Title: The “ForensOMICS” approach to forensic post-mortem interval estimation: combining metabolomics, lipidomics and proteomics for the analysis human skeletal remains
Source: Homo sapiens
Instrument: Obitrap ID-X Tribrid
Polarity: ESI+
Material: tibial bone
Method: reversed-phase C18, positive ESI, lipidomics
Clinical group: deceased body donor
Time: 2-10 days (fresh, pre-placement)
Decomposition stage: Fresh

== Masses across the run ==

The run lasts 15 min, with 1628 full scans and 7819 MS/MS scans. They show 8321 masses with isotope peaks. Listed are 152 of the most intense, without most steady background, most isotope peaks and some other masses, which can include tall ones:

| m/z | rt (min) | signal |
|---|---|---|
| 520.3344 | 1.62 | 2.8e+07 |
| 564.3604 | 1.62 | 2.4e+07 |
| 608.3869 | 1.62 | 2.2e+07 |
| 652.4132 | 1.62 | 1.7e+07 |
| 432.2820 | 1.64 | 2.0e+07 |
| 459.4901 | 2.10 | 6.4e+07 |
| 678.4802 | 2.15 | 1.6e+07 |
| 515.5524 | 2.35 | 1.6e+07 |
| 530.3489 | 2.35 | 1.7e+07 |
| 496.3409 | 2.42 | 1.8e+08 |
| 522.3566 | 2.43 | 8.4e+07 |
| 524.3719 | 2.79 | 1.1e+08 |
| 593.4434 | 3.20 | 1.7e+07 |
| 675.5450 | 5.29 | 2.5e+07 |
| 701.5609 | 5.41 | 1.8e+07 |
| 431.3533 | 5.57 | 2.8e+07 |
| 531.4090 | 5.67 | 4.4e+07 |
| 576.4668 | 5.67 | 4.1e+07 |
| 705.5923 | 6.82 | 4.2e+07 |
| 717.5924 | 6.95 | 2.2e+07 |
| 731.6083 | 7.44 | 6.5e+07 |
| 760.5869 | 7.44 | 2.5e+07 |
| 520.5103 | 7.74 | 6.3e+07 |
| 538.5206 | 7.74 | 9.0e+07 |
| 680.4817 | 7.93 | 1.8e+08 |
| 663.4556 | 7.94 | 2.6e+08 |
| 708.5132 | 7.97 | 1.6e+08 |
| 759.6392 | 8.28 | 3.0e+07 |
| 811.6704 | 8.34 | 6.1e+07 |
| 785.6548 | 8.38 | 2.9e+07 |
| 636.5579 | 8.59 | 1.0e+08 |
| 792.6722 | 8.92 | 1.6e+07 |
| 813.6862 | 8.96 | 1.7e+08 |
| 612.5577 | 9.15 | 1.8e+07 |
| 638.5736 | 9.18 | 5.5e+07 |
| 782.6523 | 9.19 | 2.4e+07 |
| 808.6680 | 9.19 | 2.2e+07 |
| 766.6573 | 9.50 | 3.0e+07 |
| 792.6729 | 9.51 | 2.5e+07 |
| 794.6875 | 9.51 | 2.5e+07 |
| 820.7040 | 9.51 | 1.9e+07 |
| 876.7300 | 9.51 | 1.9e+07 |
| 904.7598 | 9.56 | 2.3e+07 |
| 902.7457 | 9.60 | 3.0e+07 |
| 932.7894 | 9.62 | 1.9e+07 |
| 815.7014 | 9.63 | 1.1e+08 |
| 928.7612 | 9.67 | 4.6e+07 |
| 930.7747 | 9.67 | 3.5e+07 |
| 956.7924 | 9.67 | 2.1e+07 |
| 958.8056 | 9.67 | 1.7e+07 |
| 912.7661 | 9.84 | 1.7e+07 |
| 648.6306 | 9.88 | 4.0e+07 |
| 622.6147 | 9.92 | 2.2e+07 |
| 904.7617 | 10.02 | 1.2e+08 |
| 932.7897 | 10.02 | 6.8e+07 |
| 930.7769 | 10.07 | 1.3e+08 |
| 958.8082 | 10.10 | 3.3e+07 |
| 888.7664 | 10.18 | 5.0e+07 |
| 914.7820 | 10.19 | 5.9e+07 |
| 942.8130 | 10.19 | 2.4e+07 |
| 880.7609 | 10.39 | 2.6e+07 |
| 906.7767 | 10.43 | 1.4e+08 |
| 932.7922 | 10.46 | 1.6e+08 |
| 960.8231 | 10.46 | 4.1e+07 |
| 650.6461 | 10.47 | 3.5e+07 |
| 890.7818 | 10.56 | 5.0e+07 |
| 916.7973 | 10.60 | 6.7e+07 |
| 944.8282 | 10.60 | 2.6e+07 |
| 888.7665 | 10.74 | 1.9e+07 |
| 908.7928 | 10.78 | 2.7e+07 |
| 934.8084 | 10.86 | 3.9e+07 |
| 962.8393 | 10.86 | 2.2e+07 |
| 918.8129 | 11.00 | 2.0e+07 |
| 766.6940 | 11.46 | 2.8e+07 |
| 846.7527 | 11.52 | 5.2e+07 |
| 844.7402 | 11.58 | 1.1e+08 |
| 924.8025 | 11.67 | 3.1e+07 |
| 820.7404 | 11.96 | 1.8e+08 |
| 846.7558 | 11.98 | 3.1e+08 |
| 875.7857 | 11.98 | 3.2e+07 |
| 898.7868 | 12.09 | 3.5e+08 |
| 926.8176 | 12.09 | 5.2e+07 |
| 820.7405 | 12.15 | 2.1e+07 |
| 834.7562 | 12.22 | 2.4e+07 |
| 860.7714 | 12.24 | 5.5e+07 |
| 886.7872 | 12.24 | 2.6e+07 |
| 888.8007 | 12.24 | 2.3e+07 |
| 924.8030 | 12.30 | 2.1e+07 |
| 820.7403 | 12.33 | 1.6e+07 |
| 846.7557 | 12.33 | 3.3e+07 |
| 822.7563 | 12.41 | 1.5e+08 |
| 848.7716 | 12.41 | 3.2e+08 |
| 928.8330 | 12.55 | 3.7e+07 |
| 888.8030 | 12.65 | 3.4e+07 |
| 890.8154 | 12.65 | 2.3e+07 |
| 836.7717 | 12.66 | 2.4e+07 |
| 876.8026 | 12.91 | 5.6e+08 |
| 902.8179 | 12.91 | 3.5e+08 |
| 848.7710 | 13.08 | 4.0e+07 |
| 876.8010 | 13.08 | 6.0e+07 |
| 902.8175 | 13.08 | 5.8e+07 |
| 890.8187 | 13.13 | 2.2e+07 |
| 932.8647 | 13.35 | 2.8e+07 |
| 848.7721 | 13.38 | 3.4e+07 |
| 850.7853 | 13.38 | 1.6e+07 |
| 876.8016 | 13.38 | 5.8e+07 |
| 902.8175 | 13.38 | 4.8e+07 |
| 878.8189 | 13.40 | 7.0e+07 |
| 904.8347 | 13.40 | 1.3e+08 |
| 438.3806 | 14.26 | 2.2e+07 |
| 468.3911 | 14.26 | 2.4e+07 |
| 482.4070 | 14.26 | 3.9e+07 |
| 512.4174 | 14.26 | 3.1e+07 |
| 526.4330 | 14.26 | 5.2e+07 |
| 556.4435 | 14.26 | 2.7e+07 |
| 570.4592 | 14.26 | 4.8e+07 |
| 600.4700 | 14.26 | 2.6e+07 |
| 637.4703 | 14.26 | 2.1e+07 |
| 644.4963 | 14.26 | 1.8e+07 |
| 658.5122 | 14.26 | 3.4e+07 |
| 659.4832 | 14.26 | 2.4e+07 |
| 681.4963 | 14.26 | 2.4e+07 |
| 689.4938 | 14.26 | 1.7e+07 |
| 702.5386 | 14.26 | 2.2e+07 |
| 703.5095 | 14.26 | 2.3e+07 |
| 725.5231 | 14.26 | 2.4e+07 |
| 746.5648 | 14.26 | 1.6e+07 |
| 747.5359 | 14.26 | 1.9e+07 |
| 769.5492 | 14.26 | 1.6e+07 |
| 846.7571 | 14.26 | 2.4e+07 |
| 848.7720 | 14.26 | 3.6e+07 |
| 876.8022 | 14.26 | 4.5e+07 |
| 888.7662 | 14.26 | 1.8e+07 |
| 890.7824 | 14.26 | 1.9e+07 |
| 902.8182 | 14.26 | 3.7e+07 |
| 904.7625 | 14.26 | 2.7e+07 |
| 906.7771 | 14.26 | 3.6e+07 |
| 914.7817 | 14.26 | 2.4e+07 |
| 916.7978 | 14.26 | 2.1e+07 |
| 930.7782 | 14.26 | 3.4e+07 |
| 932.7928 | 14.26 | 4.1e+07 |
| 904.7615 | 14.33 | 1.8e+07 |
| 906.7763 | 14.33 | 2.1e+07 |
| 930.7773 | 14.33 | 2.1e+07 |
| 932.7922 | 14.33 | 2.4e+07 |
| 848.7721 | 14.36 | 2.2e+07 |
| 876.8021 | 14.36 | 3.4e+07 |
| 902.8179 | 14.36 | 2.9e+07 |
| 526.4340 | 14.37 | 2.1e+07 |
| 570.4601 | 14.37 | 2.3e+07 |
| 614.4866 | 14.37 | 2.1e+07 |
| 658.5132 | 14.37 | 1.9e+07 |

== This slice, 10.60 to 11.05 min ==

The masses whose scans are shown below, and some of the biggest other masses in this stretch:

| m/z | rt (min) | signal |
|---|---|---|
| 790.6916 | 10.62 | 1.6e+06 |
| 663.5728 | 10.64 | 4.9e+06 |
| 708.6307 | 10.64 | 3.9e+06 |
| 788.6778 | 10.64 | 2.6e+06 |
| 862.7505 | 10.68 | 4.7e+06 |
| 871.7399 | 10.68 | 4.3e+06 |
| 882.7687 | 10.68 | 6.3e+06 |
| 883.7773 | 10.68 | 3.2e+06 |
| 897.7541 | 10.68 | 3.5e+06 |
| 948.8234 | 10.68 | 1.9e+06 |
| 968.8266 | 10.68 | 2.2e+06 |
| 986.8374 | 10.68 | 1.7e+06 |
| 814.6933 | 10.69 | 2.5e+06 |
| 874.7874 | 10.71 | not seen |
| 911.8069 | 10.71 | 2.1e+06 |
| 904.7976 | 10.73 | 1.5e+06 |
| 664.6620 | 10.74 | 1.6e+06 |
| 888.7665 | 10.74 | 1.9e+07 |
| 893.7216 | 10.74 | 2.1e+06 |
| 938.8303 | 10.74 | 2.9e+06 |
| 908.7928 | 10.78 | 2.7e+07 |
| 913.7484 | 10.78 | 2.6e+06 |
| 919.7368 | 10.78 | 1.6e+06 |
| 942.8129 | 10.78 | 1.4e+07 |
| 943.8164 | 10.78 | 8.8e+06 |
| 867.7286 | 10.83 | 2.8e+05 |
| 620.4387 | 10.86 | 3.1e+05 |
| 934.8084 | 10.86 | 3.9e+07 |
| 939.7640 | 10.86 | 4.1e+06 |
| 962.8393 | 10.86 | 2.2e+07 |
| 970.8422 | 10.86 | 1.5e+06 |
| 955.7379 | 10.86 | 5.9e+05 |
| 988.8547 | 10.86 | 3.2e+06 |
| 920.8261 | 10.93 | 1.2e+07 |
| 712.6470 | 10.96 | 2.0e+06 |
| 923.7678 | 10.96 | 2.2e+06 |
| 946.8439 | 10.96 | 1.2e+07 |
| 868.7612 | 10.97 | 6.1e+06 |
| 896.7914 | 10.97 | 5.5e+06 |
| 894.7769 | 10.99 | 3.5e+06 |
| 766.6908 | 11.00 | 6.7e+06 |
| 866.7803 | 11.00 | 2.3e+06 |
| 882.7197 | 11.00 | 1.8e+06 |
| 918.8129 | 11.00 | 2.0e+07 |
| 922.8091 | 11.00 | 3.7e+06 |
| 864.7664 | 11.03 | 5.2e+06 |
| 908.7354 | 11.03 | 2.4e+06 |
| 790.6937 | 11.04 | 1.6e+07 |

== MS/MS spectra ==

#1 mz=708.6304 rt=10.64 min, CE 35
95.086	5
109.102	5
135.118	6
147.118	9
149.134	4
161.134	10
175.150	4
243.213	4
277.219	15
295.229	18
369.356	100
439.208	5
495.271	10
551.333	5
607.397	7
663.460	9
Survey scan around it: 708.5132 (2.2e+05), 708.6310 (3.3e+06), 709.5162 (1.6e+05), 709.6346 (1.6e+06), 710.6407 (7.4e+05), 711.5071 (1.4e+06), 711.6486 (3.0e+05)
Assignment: Ion C47H82NO3+, likely [M+NH4]+ of C47H78O3; structure open. Much of the strong signal is not assigned to this ion.

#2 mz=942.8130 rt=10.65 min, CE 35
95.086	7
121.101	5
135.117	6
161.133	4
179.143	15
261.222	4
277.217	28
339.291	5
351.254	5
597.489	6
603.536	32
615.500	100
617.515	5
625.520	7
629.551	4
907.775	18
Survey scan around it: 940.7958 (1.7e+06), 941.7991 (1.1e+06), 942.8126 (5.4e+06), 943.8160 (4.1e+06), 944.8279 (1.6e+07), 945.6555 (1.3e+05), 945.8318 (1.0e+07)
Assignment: Best ion formula, uncertain: C59H108NO7+.
Peak assignments:
  m/z 907.775 C59H103O6+
  m/z 629.551 C41H73O4+
  m/z 625.520 C41H69O4+
  m/z 617.515 C39H69O5+
  m/z 615.500 C39H67O5+
  m/z 603.536 C39H71O4+
  m/z 597.489 C39H65O4+
  m/z 351.254 C21H35O4+
  m/z 339.291 C21H39O3+
  m/z 277.217 C18H29O2+
  m/z 261.222 C18H29O+
  m/z 179.143 C12H19O+
  m/z 161.133 C12H17+
  m/z 135.117 C10H15+
  m/z 121.101 C9H13+
  m/z 95.086 C7H11+

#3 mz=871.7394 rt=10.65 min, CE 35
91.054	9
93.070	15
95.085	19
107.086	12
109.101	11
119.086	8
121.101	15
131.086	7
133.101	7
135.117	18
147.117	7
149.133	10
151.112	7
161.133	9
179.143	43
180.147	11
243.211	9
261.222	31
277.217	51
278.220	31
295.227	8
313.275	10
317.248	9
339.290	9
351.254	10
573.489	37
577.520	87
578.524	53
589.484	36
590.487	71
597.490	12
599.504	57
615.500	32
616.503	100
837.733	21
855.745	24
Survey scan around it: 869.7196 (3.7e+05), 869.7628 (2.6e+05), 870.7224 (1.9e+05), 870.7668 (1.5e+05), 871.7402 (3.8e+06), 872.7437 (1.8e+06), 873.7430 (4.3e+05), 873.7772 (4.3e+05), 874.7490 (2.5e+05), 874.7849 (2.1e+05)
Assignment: Best ion formula, uncertain: C55H99O7+. Confidence 0.87. Class: Glycerolipids. This scan alone may not settle the call.
Peak assignments:
  m/z 615.500 C39H67O5+
  m/z 599.504 C39H67O4+
  m/z 597.490 C39H65O4+
  m/z 589.484 C37H65O5+
  m/z 577.520 C37H69O4+
  m/z 573.489 C37H65O4+
  m/z 351.254 C21H35O4+
  m/z 339.290 C21H39O3+
  m/z 317.248 C21H33O2+
  m/z 313.275 C19H37O3+
  m/z 295.227 C18H31O3+
  m/z 277.217 C18H29O2+
  m/z 261.222 C18H29O+
  m/z 243.211 C18H27+
  m/z 179.143 C12H19O+
  m/z 161.133 C12H17+
  m/z 151.112 C10H15O+
  m/z 149.133 C11H17+
  m/z 147.117 C11H15+
  m/z 135.117 C10H15+
  m/z 131.086 C10H11+
  m/z 121.101 C9H13+
  m/z 119.086 C9H11+
  m/z 109.101 C8H13+
  m/z 107.086 C8H11+
  m/z 95.085 C7H11+
  m/z 93.070 C7H9+
  m/z 91.054 C7H7+

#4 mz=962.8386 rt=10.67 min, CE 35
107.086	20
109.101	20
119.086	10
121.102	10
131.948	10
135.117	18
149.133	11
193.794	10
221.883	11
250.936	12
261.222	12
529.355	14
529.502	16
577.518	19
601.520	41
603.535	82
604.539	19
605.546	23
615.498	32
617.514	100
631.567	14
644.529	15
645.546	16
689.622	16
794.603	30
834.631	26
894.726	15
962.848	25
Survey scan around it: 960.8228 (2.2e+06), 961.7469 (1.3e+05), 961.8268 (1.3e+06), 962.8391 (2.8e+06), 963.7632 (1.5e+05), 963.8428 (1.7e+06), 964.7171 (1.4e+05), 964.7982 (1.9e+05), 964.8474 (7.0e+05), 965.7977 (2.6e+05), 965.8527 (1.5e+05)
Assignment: Best ion formula, uncertain: C59H112NO8+.
Peak assignments:
  m/z 962.848 precursor
  m/z 645.546 C41H73O5+
  m/z 631.567 C41H75O4+
  m/z 617.514 C39H69O5+
  m/z 603.535 C39H71O4+
  m/z 601.520 C39H69O4+
  m/z 577.518 C37H69O4+
  m/z 261.222 C18H29O+
  m/z 149.133 C11H17+
  m/z 135.117 C10H15+
  m/z 121.102 C9H13+
  m/z 119.086 C9H11+
  m/z 109.101 C8H13+
  m/z 107.086 C8H11+

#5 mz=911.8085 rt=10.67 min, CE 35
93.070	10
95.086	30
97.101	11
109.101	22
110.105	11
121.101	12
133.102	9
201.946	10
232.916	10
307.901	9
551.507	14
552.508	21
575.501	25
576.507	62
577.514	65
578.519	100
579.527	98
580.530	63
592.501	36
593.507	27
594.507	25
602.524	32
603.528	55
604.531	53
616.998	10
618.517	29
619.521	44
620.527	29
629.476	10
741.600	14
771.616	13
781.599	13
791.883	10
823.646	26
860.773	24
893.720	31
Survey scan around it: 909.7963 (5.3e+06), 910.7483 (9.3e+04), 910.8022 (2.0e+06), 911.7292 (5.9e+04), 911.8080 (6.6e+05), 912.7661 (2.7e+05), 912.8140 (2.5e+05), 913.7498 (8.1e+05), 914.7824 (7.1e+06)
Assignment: Low-mass fragments fit 121.101 C9H13+, 109.101 C8H13+, 97.101 C7H13+, 95.086 C7H11+, 93.070 C7H9+.

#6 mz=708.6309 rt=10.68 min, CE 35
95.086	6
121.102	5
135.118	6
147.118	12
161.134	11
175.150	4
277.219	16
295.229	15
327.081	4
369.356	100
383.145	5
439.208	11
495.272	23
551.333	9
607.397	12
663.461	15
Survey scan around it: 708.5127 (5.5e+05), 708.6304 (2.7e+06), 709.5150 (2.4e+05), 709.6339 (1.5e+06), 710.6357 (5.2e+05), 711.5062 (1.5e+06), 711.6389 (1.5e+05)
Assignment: Ion C47H82NO3+, likely [M+NH4]+ of C47H78O3; structure open. Much of the strong signal is not assigned to this ion.

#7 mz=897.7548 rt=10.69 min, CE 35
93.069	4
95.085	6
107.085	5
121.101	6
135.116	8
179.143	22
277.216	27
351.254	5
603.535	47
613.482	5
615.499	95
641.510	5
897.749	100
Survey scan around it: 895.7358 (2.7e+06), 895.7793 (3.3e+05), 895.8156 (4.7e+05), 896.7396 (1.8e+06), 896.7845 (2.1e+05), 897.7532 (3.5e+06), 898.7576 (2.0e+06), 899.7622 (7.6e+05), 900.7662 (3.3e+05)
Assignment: Low-mass fragments fit 135.116 C10H15+, 121.101 C9H13+, 107.085 C8H11+, 95.085 C7H11+.

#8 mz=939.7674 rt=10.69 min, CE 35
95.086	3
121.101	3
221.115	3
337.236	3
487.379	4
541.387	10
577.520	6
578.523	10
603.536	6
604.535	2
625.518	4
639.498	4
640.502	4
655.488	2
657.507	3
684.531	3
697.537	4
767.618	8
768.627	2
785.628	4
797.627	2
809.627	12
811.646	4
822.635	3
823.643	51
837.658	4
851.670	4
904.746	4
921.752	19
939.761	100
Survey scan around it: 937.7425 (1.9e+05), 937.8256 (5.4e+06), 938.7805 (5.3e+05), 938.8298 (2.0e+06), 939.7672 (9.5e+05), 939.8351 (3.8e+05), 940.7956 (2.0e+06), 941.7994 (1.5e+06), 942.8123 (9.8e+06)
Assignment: Best ion formula, uncertain: C57H104NaO8+.
Peak assignments:
  m/z 939.761 precursor
  m/z 921.752 C57H102NaO7+
  m/z 837.658 C51H90NaO7+
  m/z 823.643 C50H88NaO7+
  m/z 811.646 C49H88NaO7+
  m/z 809.627 C49H86NaO7+
  m/z 797.627 C48H86NaO7+
  m/z 767.618 C47H84NaO6+
  m/z 697.537 C42H74NaO6+
  m/z 639.498 C39H68NaO5+
  m/z 603.536 C39H71O4+
  m/z 577.520 C37H69O4+
  m/z 541.387 C32H54NaO5+
  m/z 487.379 C31H51O4+
  m/z 337.236 C18H34NaO4+
  m/z 221.115 C11H18NaO3+
  m/z 121.101 C9H13+
  m/z 95.086 C7H11+

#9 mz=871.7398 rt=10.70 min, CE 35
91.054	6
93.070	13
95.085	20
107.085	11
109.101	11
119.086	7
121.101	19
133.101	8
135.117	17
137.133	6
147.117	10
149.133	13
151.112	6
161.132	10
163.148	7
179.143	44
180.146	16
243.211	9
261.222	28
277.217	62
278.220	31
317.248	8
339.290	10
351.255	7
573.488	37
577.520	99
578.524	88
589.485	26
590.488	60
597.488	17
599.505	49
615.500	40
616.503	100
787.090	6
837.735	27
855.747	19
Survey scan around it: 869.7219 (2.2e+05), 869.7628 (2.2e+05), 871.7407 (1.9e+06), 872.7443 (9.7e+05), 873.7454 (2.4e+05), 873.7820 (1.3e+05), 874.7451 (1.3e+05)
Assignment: Best ion formula, uncertain: C55H99O7+. Confidence 0.89.
Peak assignments:
  m/z 615.500 C39H67O5+
  m/z 599.505 C39H67O4+
  m/z 597.488 C39H65O4+
  m/z 589.485 C37H65O5+
  m/z 577.520 C37H69O4+
  m/z 573.488 C37H65O4+
  m/z 351.255 C21H35O4+
  m/z 339.290 C21H39O3+
  m/z 317.248 C21H33O2+
  m/z 277.217 C18H29O2+
  m/z 261.222 C18H29O+
  m/z 243.211 C18H27+
  m/z 179.143 C12H19O+
  m/z 163.148 C12H19+
  m/z 161.132 C12H17+
  m/z 151.112 C10H15O+
  m/z 149.133 C11H17+
  m/z 147.117 C11H15+
  m/z 137.133 C10H17+
  m/z 135.117 C10H15+
  m/z 121.101 C9H13+
  m/z 119.086 C9H11+
  m/z 109.101 C8H13+
  m/z 107.085 C8H11+
  m/z 95.085 C7H11+
  m/z 93.070 C7H9+
  m/z 91.054 C7H7+

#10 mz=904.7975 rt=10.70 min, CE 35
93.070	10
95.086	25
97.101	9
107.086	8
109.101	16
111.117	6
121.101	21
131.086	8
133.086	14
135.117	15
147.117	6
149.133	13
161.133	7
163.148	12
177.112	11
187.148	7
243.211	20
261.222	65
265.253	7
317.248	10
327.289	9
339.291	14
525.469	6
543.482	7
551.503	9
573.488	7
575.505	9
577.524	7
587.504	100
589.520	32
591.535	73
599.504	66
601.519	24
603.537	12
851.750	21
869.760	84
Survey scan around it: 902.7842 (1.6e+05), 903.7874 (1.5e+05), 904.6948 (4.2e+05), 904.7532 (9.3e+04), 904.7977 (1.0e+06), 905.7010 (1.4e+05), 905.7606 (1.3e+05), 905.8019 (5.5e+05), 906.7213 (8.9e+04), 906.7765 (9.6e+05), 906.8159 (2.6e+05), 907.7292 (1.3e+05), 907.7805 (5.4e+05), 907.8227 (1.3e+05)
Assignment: Best ion formula, uncertain: C56H106NO7+.
Peak assignments:
  m/z 869.760 C56H101O6+
  m/z 851.750 C56H99O5+
  m/z 603.537 C39H71O4+
  m/z 601.519 C39H69O4+
  m/z 591.535 C38H71O4+
  m/z 589.520 C38H69O4+
  m/z 587.504 C38H67O4+
  m/z 575.505 C37H67O4+
  m/z 573.488 C37H65O4+
  m/z 551.503 C35H67O4+
  m/z 339.291 C21H39O3+
  m/z 327.289 C20H39O3+
  m/z 317.248 C21H33O2+
  m/z 265.253 C18H33O+
  m/z 261.222 C18H29O+
  m/z 243.211 C18H27+
  m/z 187.148 C14H19+
  m/z 163.148 C12H19+
  m/z 161.133 C12H17+
  m/z 149.133 C11H17+
  m/z 147.117 C11H15+
  m/z 135.117 C10H15+
  m/z 131.086 C10H11+
  m/z 121.101 C9H13+
  m/z 111.117 C8H15+
  m/z 109.101 C8H13+
  m/z 107.086 C8H11+
  m/z 97.101 C7H13+
  m/z 95.086 C7H11+
  m/z 93.070 C7H9+

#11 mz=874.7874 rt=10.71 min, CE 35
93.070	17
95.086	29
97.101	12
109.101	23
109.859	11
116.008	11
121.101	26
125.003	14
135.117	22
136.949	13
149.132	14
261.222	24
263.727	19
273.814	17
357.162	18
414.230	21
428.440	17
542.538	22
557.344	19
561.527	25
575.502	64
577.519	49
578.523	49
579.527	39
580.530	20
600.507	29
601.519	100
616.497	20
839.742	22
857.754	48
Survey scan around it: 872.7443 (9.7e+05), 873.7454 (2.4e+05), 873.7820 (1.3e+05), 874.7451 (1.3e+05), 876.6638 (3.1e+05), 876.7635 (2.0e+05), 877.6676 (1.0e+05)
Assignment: Composition C55H104NO6+; not identified further. Confidence 1.00. Class: Glycerolipids.
Peak assignments:
  m/z 601.519 C39H69O4+
  m/z 580.530 C36H70NO4+
  m/z 577.519 C37H69O4+
  m/z 575.502 C37H67O4+
  m/z 561.527 C37H69O3+
  m/z 261.222 C18H29O+
  m/z 149.132 C11H17+
  m/z 135.117 C10H15+
  m/z 121.101 C9H13+
  m/z 109.101 C8H13+
  m/z 97.101 C7H13+
  m/z 95.086 C7H11+
  m/z 93.070 C7H9+

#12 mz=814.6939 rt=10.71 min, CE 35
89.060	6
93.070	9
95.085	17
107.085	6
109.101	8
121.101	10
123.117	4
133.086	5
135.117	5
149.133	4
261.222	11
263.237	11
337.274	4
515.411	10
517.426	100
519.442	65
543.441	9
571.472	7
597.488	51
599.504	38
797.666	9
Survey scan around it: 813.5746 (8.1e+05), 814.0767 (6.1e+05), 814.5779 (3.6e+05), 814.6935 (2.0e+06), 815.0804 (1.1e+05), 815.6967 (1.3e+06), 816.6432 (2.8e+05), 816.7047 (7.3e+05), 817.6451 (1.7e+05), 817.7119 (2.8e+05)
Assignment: [M+NH4]+ of TG 48:5, C51H88O6 (rule-based lipid annotation).
Peak assignments:
  m/z 797.666 C51H89O6+
  m/z 599.504 C39H67O4+
  m/z 597.488 C39H65O4+
  m/z 571.472 C37H63O4+
  m/z 543.441 C35H59O4+
  m/z 519.442 C33H59O4+
  m/z 517.426 C33H57O4+
  m/z 515.411 C33H55O4+
  m/z 337.274 C21H37O3+
  m/z 263.237 C18H31O+
  m/z 261.222 C18H29O+
  m/z 149.133 C11H17+
  m/z 135.117 C10H15+
  m/z 123.117 C9H15+
  m/z 121.101 C9H13+
  m/z 109.101 C8H13+
  m/z 107.085 C8H11+
  m/z 95.085 C7H11+
  m/z 93.070 C7H9+

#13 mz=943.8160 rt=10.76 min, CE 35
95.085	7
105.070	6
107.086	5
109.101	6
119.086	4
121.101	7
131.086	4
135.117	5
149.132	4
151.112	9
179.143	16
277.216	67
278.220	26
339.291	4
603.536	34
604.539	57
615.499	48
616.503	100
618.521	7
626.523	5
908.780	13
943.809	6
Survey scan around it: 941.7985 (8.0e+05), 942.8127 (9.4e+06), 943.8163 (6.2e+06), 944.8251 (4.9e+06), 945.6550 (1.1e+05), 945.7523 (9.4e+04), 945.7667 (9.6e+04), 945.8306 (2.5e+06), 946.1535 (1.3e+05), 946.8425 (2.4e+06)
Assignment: Best ion formula, uncertain: C59H108NO7+. What was isolated is the M+1 isotope of that ion.

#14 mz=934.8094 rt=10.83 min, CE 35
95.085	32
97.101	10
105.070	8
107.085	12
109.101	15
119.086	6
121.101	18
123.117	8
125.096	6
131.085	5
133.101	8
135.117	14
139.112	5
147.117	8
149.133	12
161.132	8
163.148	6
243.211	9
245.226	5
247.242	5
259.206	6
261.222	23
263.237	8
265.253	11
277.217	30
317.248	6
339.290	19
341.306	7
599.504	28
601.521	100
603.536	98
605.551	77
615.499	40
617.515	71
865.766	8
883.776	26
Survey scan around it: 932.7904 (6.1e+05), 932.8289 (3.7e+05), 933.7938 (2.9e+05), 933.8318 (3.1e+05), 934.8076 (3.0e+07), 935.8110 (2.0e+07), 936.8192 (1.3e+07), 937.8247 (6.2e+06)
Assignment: Appears at about the same time as scan 8, and the two masses fit one molecule, C57H104O8, as [M+Na]+ there and [M+NH4]+ here. That would make the ion C57H108NO8+.
Peak assignments:
  m/z 617.515 C39H69O5+
  m/z 605.551 C39H73O4+
  m/z 603.536 C39H71O4+
  m/z 601.521 C39H69O4+
  m/z 341.306 C21H41O3+
  m/z 339.290 C21H39O3+
  m/z 317.248 C21H33O2+
  m/z 277.217 C18H29O2+
  m/z 265.253 C18H33O+
  m/z 263.237 C18H31O+
  m/z 261.222 C18H29O+
  m/z 259.206 C18H27O+
  m/z 247.242 C18H31+
  m/z 245.226 C18H29+
  m/z 243.211 C18H27+
  m/z 163.148 C12H19+
  m/z 161.132 C12H17+
  m/z 149.133 C11H17+
  m/z 147.117 C11H15+
  m/z 139.112 C9H15O+
  m/z 135.117 C10H15+
  m/z 131.085 C10H11+
  m/z 125.096 C8H13O+
  m/z 123.117 C9H15+
  m/z 121.101 C9H13+
  m/z 119.086 C9H11+
  m/z 109.101 C8H13+
  m/z 107.085 C8H11+
  m/z 105.070 C8H9+
  m/z 97.101 C7H13+
  m/z 95.085 C7H11+

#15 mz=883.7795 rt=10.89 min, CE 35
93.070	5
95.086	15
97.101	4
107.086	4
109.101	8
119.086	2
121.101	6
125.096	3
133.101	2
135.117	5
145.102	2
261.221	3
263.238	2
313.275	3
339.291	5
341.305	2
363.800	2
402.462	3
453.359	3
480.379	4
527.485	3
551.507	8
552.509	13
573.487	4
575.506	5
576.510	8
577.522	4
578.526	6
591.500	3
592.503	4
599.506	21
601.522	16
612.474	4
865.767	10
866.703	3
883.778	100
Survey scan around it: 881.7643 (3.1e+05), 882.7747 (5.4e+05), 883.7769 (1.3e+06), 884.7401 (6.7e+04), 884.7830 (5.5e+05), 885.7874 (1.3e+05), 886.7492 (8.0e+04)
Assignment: Losses from the precursor: H2O to 865.767. Low-mass fragments fit 145.102 C11H13+, 135.117 C10H15+, 125.096 C8H13O+, 121.101 C9H13+, 119.086 C9H11+, 109.101 C8H13+, 107.086 C8H11+, 97.101 C7H13+, 95.086 C7H11+, 93.070 C7H9+.

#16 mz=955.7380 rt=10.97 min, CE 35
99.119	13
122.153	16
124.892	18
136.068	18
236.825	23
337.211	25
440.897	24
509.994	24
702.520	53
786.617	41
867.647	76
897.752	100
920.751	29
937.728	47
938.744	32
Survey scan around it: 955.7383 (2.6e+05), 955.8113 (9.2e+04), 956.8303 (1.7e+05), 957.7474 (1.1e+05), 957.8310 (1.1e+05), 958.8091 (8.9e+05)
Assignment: Comes out with scan 14, and the two masses fit one molecule, C57H104O8, as [M+NH4]+ there and [M+K]+ here. That would make the ion C57H104KO8+.
Peak assignments:
  m/z 937.728 C57H102KO7+
  m/z 897.752 C57H101O7+
  m/z 867.647 C52H92KO7+
  m/z 786.617 C47H87KO6+•
  m/z 702.520 C41H75KO6+•

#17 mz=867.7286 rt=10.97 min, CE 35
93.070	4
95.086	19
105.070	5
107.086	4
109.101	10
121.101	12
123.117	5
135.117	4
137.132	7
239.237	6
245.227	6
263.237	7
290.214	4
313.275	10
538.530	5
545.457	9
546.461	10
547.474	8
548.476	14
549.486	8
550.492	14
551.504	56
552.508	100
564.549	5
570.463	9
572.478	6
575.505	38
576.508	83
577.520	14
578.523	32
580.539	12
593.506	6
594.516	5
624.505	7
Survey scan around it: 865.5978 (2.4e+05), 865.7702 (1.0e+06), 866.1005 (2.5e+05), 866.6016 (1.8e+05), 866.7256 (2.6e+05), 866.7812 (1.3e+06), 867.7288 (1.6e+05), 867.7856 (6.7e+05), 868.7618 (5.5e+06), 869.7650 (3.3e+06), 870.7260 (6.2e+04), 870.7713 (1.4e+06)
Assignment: Low-mass fragments fit 137.132 C10H17+, 123.117 C9H15+, 121.101 C9H13+, 109.101 C8H13+, 95.086 C7H11+. The spectrum may be mixed.

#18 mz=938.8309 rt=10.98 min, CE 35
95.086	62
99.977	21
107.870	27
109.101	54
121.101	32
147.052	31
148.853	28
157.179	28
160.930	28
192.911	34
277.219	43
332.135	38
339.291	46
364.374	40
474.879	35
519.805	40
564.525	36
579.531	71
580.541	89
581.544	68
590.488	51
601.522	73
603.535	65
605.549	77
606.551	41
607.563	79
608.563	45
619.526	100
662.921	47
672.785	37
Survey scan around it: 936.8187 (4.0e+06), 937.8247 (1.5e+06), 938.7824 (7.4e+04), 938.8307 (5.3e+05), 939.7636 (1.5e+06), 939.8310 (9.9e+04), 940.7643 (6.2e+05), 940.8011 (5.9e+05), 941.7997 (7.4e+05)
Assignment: Best ion formula, uncertain: C57H110NO8+. What was isolated is the M+2 isotope of that ion.

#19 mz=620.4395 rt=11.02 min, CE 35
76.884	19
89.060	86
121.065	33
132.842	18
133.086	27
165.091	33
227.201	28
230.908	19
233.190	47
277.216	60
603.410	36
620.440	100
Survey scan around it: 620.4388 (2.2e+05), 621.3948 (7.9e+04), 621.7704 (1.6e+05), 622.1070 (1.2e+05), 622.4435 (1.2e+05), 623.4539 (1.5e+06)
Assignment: Ion C32H62NO10+, likely [M+NH4]+ of C32H58O10; structure open. Confidence 0.94.
Possible structures for C32H58O10 [M+NH4]+ (probability):
  Igepal CA, CC(C)(C)CC(C)(C)c1ccc(OCCOCCOCCOCCOCCOCCOCCOCCOCCO)cc1 0.29
  CCCCCCCCc1ccc(OCCOCCOCCOCCOCCOCCOCCOCCOCCO)cc1 0.17
  CCCCCCCCc1ccccc1OCCOCCOCCOCCOCCOCCOCCOCCOCCO 0.03
  not listed 0.51
Peak assignments:
  m/z 620.440 precursor
  m/z 603.410 C32H59O10+
  m/z 277.216 C18H29O2+
  m/z 233.190 C16H25O+
  m/z 227.201 C14H27O2+
  m/z 165.091 C10H13O2+
  m/z 121.065 C8H9O+
  m/z 89.060 C4H9O2+

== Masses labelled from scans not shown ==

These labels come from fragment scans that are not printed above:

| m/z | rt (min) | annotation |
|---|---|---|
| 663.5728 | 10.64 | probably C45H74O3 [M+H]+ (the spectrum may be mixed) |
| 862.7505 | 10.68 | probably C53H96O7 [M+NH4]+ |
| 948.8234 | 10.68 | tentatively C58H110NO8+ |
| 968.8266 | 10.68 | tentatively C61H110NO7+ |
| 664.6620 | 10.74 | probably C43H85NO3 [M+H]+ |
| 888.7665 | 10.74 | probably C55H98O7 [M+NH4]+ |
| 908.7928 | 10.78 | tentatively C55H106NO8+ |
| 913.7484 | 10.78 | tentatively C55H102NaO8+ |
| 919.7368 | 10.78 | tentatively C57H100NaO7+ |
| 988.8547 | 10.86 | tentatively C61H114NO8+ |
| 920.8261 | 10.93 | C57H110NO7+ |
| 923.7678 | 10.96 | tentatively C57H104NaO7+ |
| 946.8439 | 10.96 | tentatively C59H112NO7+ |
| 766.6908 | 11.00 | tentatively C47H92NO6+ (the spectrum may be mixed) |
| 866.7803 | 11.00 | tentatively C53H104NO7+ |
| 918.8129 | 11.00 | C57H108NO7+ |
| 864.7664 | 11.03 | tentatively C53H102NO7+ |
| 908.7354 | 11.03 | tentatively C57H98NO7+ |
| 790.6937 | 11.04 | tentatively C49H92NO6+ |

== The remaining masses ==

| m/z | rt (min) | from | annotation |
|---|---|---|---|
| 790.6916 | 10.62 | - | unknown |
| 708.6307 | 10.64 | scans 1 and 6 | probably C47H78O3 [M+NH4]+ (the spectrum may be mixed) |
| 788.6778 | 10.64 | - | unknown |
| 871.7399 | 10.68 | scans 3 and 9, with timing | probably [M+H]+ of the molecule that gives 888.7665 (C55H98O7) |
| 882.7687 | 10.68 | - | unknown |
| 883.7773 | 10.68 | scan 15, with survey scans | probably an isotope peak of 882.7687 |
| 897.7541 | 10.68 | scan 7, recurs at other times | unknown (perhaps background, or a peak's tail) |
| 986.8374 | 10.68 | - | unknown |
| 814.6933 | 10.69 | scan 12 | TG 48:5, C51H88O6 [M+NH4]+ |
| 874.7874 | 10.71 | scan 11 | C55H104NO6+ (not in the survey scan, so doubtful) |
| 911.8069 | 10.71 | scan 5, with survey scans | probably an isotope peak of 908.7928 |
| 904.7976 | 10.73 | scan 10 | tentatively C56H106NO7+ |
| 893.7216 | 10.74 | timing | probably [M+Na]+ of the molecule that gives 888.7665 (C55H98O7) |
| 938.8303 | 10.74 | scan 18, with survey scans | probably an isotope peak of 936.8203 |
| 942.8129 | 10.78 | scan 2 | tentatively C59H108NO7+ |
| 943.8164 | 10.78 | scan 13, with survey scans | probably an isotope peak of 942.8129 |
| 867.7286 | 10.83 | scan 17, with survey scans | probably an isotope peak of 866.7254 |
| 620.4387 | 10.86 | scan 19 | probably C32H58O10 [M+NH4]+ |
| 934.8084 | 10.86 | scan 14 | probably C57H104O8 [M+NH4]+ |
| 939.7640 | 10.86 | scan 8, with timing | probably [M+Na]+ of the molecule that gives 934.8084 (C57H104O8) |
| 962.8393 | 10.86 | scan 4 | tentatively C59H112NO8+ |
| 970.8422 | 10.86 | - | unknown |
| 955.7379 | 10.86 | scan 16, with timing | probably [M+K]+ of the molecule that gives 934.8084 (C57H104O8) |
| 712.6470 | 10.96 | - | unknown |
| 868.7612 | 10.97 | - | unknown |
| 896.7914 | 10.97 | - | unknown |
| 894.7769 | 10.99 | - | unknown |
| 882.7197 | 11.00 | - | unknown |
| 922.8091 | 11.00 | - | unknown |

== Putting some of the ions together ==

- At 10.74 min, 3 masses probably come from one molecule, C55H98O7: 888.7665 [M+NH4]+, 871.7399 [M+H]+ and 893.7216 [M+Na]+.
- At 10.86 min, 3 masses probably come from one molecule, C57H104O8: 934.8084 [M+NH4]+, 939.7640 [M+Na]+ and 955.7379 [M+K]+.